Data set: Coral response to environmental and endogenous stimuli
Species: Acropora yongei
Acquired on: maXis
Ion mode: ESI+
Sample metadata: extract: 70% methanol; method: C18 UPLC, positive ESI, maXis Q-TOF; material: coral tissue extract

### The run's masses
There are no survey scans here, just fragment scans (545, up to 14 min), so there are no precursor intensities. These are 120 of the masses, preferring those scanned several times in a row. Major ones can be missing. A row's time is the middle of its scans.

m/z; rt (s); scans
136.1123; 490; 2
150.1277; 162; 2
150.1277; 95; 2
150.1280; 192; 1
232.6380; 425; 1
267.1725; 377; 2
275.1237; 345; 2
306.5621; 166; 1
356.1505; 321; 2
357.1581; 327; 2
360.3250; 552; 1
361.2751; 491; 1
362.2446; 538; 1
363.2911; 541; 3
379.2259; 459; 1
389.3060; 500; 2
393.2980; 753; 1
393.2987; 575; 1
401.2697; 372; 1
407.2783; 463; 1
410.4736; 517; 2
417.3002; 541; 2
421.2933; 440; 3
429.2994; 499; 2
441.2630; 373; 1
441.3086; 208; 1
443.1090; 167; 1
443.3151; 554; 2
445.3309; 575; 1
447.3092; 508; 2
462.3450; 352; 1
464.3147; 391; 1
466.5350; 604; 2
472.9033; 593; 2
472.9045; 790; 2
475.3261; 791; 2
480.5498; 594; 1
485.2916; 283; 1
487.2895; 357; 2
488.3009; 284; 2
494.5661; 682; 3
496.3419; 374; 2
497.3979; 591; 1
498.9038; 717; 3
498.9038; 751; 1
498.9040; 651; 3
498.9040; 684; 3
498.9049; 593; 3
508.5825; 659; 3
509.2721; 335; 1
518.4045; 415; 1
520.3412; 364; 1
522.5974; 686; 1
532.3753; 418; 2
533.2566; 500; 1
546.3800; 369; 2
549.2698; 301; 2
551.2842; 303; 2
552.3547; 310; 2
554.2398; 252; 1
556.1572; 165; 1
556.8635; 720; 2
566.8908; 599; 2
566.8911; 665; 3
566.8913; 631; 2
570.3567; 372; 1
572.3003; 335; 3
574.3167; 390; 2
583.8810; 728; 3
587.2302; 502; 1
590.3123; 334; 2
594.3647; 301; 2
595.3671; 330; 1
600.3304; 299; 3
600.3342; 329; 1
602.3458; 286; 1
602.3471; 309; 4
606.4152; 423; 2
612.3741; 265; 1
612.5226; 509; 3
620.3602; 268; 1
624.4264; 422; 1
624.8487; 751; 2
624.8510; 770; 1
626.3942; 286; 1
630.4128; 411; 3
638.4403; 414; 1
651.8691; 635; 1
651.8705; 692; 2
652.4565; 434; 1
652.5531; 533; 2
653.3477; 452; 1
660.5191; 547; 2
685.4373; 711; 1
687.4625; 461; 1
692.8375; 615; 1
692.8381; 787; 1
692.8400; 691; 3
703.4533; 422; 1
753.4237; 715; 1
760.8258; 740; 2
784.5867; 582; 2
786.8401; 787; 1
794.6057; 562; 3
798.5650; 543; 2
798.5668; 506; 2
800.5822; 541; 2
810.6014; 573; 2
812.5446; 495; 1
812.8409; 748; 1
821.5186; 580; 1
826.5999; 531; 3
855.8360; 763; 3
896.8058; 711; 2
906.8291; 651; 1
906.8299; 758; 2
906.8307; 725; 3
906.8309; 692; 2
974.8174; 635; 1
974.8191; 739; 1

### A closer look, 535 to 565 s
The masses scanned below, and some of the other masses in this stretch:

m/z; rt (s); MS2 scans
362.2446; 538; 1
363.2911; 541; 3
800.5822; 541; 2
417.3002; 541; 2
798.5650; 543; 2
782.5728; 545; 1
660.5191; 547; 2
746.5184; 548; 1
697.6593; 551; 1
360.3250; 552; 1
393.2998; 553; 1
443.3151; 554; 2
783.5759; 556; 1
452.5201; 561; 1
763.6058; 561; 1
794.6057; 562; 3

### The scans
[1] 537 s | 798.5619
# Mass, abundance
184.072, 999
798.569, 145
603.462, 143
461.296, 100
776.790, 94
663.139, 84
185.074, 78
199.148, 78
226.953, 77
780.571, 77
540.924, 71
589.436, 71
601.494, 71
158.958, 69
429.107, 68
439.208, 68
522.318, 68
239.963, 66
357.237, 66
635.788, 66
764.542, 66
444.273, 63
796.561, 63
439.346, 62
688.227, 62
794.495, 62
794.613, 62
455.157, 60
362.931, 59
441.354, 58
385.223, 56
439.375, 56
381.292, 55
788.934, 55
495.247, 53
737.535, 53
Ion formula probably C44H81NO9P+. Confidence 0.64.
Peak formulas, by exact mass:
  184.072: C5H15NO4P+
  199.148: C15H19+
  441.354: C26H49O5+
  444.273: C19H43NO8P+
  522.318: C25H49NO8P+
  798.569: C44H81NO9P+ (precursor)

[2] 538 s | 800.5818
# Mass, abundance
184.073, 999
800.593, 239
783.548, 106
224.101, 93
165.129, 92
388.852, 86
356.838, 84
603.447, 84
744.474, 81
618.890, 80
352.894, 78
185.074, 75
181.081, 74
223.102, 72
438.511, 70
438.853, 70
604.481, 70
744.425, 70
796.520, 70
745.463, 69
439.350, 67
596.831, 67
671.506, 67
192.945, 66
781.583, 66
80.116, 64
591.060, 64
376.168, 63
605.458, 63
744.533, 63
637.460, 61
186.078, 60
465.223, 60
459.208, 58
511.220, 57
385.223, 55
A weak lead: PC 36:3;O, C44H82NO9P, [M+H]+. Confidence 0.57.
Peak formulas, by exact mass:
  165.129: C11H17O+
  184.073: C5H15NO4P+
  465.223: C21H38O9P+
  783.548: C44H80O9P+ (loss of NH3)

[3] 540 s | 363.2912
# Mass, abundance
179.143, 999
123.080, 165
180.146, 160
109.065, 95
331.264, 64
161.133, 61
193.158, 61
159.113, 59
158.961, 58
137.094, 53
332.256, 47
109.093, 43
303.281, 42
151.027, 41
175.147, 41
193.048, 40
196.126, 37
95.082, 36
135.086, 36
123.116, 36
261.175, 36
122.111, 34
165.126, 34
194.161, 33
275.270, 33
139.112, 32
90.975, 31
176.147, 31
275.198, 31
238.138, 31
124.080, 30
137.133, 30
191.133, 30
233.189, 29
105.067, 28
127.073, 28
Ion formula probably C23H39O3+. This scan alone may not settle the call. Confidence 0.68.
Peak formulas, by exact mass:
  109.065: C7H9O+
  123.080: C8H11O+
  161.133: C12H17+
  175.147: C13H19+
  179.143: C12H19O+
  193.158: C13H21O+
  331.264: C22H35O2+ (loss of CH4O)

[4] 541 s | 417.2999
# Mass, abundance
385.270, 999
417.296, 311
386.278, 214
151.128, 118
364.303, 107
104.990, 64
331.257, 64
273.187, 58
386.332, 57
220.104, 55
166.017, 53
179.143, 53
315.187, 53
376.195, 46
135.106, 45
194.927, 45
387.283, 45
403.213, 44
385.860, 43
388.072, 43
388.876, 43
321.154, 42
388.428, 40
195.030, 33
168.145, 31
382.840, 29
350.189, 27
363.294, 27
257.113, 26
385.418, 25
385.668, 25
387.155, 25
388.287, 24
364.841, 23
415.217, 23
C24H42NaO4+; most likely C24H42O4 as [M+Na]+. No structure assigned. This scan alone may not settle the call. Confidence 0.78.
Peak formulas, by exact mass:
  331.257: C20H36NaO2+ (loss of C4H6O2)
  385.270: C23H38NaO3+ (loss of CH4O)
  417.296: C24H42NaO4+ (precursor)

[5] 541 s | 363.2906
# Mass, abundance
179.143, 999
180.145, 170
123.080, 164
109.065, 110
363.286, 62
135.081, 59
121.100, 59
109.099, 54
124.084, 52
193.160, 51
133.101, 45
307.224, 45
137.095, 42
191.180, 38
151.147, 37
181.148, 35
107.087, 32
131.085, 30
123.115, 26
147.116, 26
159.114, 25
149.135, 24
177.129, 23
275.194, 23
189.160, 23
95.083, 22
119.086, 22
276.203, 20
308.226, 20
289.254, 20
Tentatively methyl 11-(3,4-dimethyl-5-pentylfuran-2-yl)undec-10-enoate, CCCCCc1oc(C=CCCCCCCCCC(=O)OC)c(C)c1C or a related isomer (C23H38O3, [M+H]+). Confidence 0.52. Likely class: Fatty Acyls.
Structure candidates for C23H38O3 [M+H]+, most likely first:
  0.33 methyl 11-(3,4-dimethyl-5-pentylfuran-2-yl)undec-10-enoate, CCCCCc1oc(C=CCCCCCCCCC(=O)OC)c(C)c1C
  0.67 none of these
Peak formulas, by exact mass:
  109.065: C7H9O+
  121.100: C9H13+
  123.080: C8H11O+
  133.101: C10H13+
  135.081: C9H11O+
  137.095: C9H13O+
  179.143: C12H19O+
  193.160: C13H21O+
  307.224: C19H31O3+ (loss of C4H8)
  363.286: C23H39O3+ (precursor)

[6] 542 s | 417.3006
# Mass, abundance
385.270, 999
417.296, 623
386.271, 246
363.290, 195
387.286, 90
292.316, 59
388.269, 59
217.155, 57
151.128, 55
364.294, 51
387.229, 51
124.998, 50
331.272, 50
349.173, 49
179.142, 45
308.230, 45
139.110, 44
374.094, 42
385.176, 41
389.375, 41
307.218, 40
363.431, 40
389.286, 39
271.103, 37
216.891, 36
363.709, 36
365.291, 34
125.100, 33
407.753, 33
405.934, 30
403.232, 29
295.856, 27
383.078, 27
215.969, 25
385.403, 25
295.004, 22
C24H42NaO4+; most likely C24H42O4 as [M+Na]+. No structure assigned. This scan alone may not settle the call. Confidence 0.75.
Peak formulas, by exact mass:
  217.155: C13H22NaO+
  385.270: C23H38NaO3+ (loss of CH4O)
  387.286: C23H40NaO3+ (loss of CH2O)
  417.296: C24H42NaO4+ (precursor)

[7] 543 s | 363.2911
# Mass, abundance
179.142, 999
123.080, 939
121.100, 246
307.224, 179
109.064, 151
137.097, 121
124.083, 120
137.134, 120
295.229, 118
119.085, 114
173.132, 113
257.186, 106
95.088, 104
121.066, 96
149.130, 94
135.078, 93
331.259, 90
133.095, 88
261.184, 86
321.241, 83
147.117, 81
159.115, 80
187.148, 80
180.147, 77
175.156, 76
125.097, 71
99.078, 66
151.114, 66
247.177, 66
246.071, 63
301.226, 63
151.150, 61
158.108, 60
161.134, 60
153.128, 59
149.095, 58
Ion formula probably C23H39O3+. This scan alone may not settle the call. Confidence 0.70.
Peak formulas, by exact mass:
  109.064: C7H9O+
  119.085: C9H11+
  121.066: C8H9O+
  121.100: C9H13+
  123.080: C8H11O+
  125.097: C8H13O+
  137.097: C9H13O+
  137.134: C10H17+
  147.117: C11H15+
  149.095: C10H13O+
  151.150: C11H19+
  153.128: C10H17O+
  159.115: C12H15+
  161.134: C12H17+
  173.132: C13H17+
  179.142: C12H19O+
  187.148: C14H19+
  261.184: C17H25O2+
  295.229: C18H31O3+ (loss of C5H8)
  307.224: C19H31O3+ (loss of C4H8)
  321.241: C20H33O3+ (loss of C3H6)

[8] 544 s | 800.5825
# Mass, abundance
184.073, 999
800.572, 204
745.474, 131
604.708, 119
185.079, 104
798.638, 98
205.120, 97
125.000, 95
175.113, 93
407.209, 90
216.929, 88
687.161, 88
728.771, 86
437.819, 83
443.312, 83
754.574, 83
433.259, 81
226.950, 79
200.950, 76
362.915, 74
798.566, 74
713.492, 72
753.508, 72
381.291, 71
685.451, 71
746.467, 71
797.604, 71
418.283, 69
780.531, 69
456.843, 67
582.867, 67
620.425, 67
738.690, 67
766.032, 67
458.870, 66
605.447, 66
A weak lead: PC O-36:4;O2, C44H82NO9P, [M+H]+. Confidence 0.57.
Peak formulas, by exact mass:
  125.000: C2H6O4P+
  175.113: C12H15O+
  184.073: C5H15NO4P+
  185.079: C9H13O4+
  205.120: C13H17O2+
  443.312: C21H48O7P+
  620.425: C32H63NO8P+
  685.451: C37H66O9P+
  754.574: C43H81NO7P+ (loss of CH2O2)

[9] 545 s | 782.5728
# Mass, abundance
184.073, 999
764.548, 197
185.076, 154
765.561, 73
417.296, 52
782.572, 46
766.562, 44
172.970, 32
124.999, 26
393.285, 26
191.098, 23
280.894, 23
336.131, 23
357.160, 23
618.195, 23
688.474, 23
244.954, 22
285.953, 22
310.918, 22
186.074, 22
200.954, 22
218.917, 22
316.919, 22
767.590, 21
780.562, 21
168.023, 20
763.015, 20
Likely the lipid PC 36:4 (C44H80NO8P, [M+H]+). Confidence 0.74.
Peak formulas, by exact mass:
  184.073: C5H15NO4P+
  782.572: C44H81NO8P+ (precursor)

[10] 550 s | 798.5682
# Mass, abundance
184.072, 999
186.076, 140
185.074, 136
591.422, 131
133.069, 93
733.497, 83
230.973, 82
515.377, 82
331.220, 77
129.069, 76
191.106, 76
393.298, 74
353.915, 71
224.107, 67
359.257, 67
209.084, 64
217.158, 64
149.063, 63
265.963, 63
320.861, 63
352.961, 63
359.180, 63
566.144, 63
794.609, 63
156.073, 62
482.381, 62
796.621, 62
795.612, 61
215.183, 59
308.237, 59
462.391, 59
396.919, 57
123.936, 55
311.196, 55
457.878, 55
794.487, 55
Ion formula probably C44H81NO9P+. Confidence 0.57.
Peak formulas, by exact mass:
  129.069: C10H9+
  184.072: C5H15NO4P+
  191.106: C12H15O2+
  217.158: C15H21O+
  224.107: C15H14NO+
  311.196: C14H32O5P+
  359.257: C23H35O3+
  393.298: C24H41O4+
  482.381: C28H52NO5+
  515.377: C32H51O5+

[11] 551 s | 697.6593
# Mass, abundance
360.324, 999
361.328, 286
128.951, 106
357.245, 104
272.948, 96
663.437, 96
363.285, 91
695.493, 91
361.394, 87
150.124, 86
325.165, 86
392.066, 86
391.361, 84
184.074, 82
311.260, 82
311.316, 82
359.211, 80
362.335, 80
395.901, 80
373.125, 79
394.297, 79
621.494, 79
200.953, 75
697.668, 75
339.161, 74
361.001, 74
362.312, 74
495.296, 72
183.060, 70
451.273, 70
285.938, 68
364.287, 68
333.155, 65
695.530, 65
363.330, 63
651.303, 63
Ion formula probably C44H86N2NaO2+. This ion alone may not settle the call. Confidence 0.75.
Peak formulas, by exact mass:
  150.124: C8H17NNa+
  362.335: C22H45NNaO+
  391.361: C26H47O2+

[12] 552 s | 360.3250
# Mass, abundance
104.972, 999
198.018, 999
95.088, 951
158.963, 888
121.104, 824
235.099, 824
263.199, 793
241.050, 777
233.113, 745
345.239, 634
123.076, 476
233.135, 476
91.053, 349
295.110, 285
Ion formula C22H43NNaO+; adduct and structure open. This ion alone may not settle the call. Some main peaks are unassigned, so the spectrum may be mixed.

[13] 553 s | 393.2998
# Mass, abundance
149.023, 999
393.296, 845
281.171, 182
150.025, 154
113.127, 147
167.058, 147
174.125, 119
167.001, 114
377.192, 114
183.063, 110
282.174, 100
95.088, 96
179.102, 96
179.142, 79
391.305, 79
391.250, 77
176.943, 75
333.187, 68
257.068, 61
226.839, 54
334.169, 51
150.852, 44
Ion formula C22H42NaO4+; adduct and structure open. This scan alone may not settle the call.

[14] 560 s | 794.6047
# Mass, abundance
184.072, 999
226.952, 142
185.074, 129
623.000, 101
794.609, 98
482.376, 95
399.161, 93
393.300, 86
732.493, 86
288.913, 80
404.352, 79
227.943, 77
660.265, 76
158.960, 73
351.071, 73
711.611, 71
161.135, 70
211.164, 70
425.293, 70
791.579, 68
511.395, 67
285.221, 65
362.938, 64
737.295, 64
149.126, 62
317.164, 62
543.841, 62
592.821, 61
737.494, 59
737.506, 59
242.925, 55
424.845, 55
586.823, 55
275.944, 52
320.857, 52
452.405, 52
C46H85NO7P+; most likely C46H84NO7P as [M+H]+. No structure assigned. Confidence 0.74. Likely class: Glycerophospholipids.
Peak formulas, by exact mass:
  184.072: C5H15NO4P+
  285.221: C20H29O+
  393.300: C24H41O4+
  404.352: C26H46NO2+
  482.376: C28H53NO3P+
  794.609: C46H85NO7P+ (precursor)

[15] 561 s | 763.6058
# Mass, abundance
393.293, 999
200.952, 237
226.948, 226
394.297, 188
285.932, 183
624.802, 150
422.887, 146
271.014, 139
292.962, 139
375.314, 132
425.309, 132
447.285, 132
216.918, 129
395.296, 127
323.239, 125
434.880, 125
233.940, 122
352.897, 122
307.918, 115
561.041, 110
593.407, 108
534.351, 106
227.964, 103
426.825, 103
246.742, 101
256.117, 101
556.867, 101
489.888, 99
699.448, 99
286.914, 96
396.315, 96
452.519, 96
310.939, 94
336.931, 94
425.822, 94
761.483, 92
Ion formula probably C41H84N2O8P+. This scan alone may not settle the call.

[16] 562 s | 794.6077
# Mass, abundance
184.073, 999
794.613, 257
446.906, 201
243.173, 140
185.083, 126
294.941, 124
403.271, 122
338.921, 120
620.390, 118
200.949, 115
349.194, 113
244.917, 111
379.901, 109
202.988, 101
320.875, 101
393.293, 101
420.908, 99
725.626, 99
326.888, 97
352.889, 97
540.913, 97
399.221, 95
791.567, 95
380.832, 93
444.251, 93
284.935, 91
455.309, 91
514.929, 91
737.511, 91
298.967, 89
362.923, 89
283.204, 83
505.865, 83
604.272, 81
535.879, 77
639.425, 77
A weak lead: PC O-38:5, C46H84NO7P, [M+H]+. Confidence 0.57.
Peak formulas, by exact mass:
  184.073: C5H15NO4P+
  185.083: C9H13O4+
  243.173: C17H23O+
  444.251: C22H39NO6P+
  455.309: C22H48O7P+
  794.613: C46H85NO7P+ (precursor)

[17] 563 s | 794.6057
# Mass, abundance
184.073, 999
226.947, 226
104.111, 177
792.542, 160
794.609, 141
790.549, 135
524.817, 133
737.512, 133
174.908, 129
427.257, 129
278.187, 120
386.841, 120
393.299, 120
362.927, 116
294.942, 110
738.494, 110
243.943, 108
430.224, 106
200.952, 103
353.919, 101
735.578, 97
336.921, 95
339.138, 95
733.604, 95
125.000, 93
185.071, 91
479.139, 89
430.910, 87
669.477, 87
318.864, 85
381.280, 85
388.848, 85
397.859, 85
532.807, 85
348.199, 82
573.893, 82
Likely the lipid PC O-38:5 (C46H84NO7P, [M+H]+). Some main peaks are unassigned, so the spectrum may be mixed.

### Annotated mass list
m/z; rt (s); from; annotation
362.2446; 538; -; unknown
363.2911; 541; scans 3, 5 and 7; tentatively methyl 11-(3,4-dimethyl-5-pentylfuran-2-yl)undec-10-enoate or an isomer, C23H38O3 [M+H]+
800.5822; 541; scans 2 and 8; tentatively PC 36:3;O, C44H82NO9P [M+H]+
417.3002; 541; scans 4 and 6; probably C24H42O4 [M+Na]+
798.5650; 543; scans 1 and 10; tentatively C44H81NO9P+
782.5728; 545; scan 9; likely PC 36:4, C44H80NO8P [M+H]+
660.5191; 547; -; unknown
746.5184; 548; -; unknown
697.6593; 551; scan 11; tentatively C44H86N2NaO2+
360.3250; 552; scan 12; probably C22H43NNaO+ (the spectrum may be mixed)
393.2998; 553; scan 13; probably C22H42NaO4+
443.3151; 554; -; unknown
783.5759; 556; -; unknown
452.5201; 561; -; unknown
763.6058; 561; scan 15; tentatively C41H84N2O8P+
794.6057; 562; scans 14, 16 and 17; likely PC O-38:5, C46H84NO7P [M+H]+ (the spectrum may be mixed)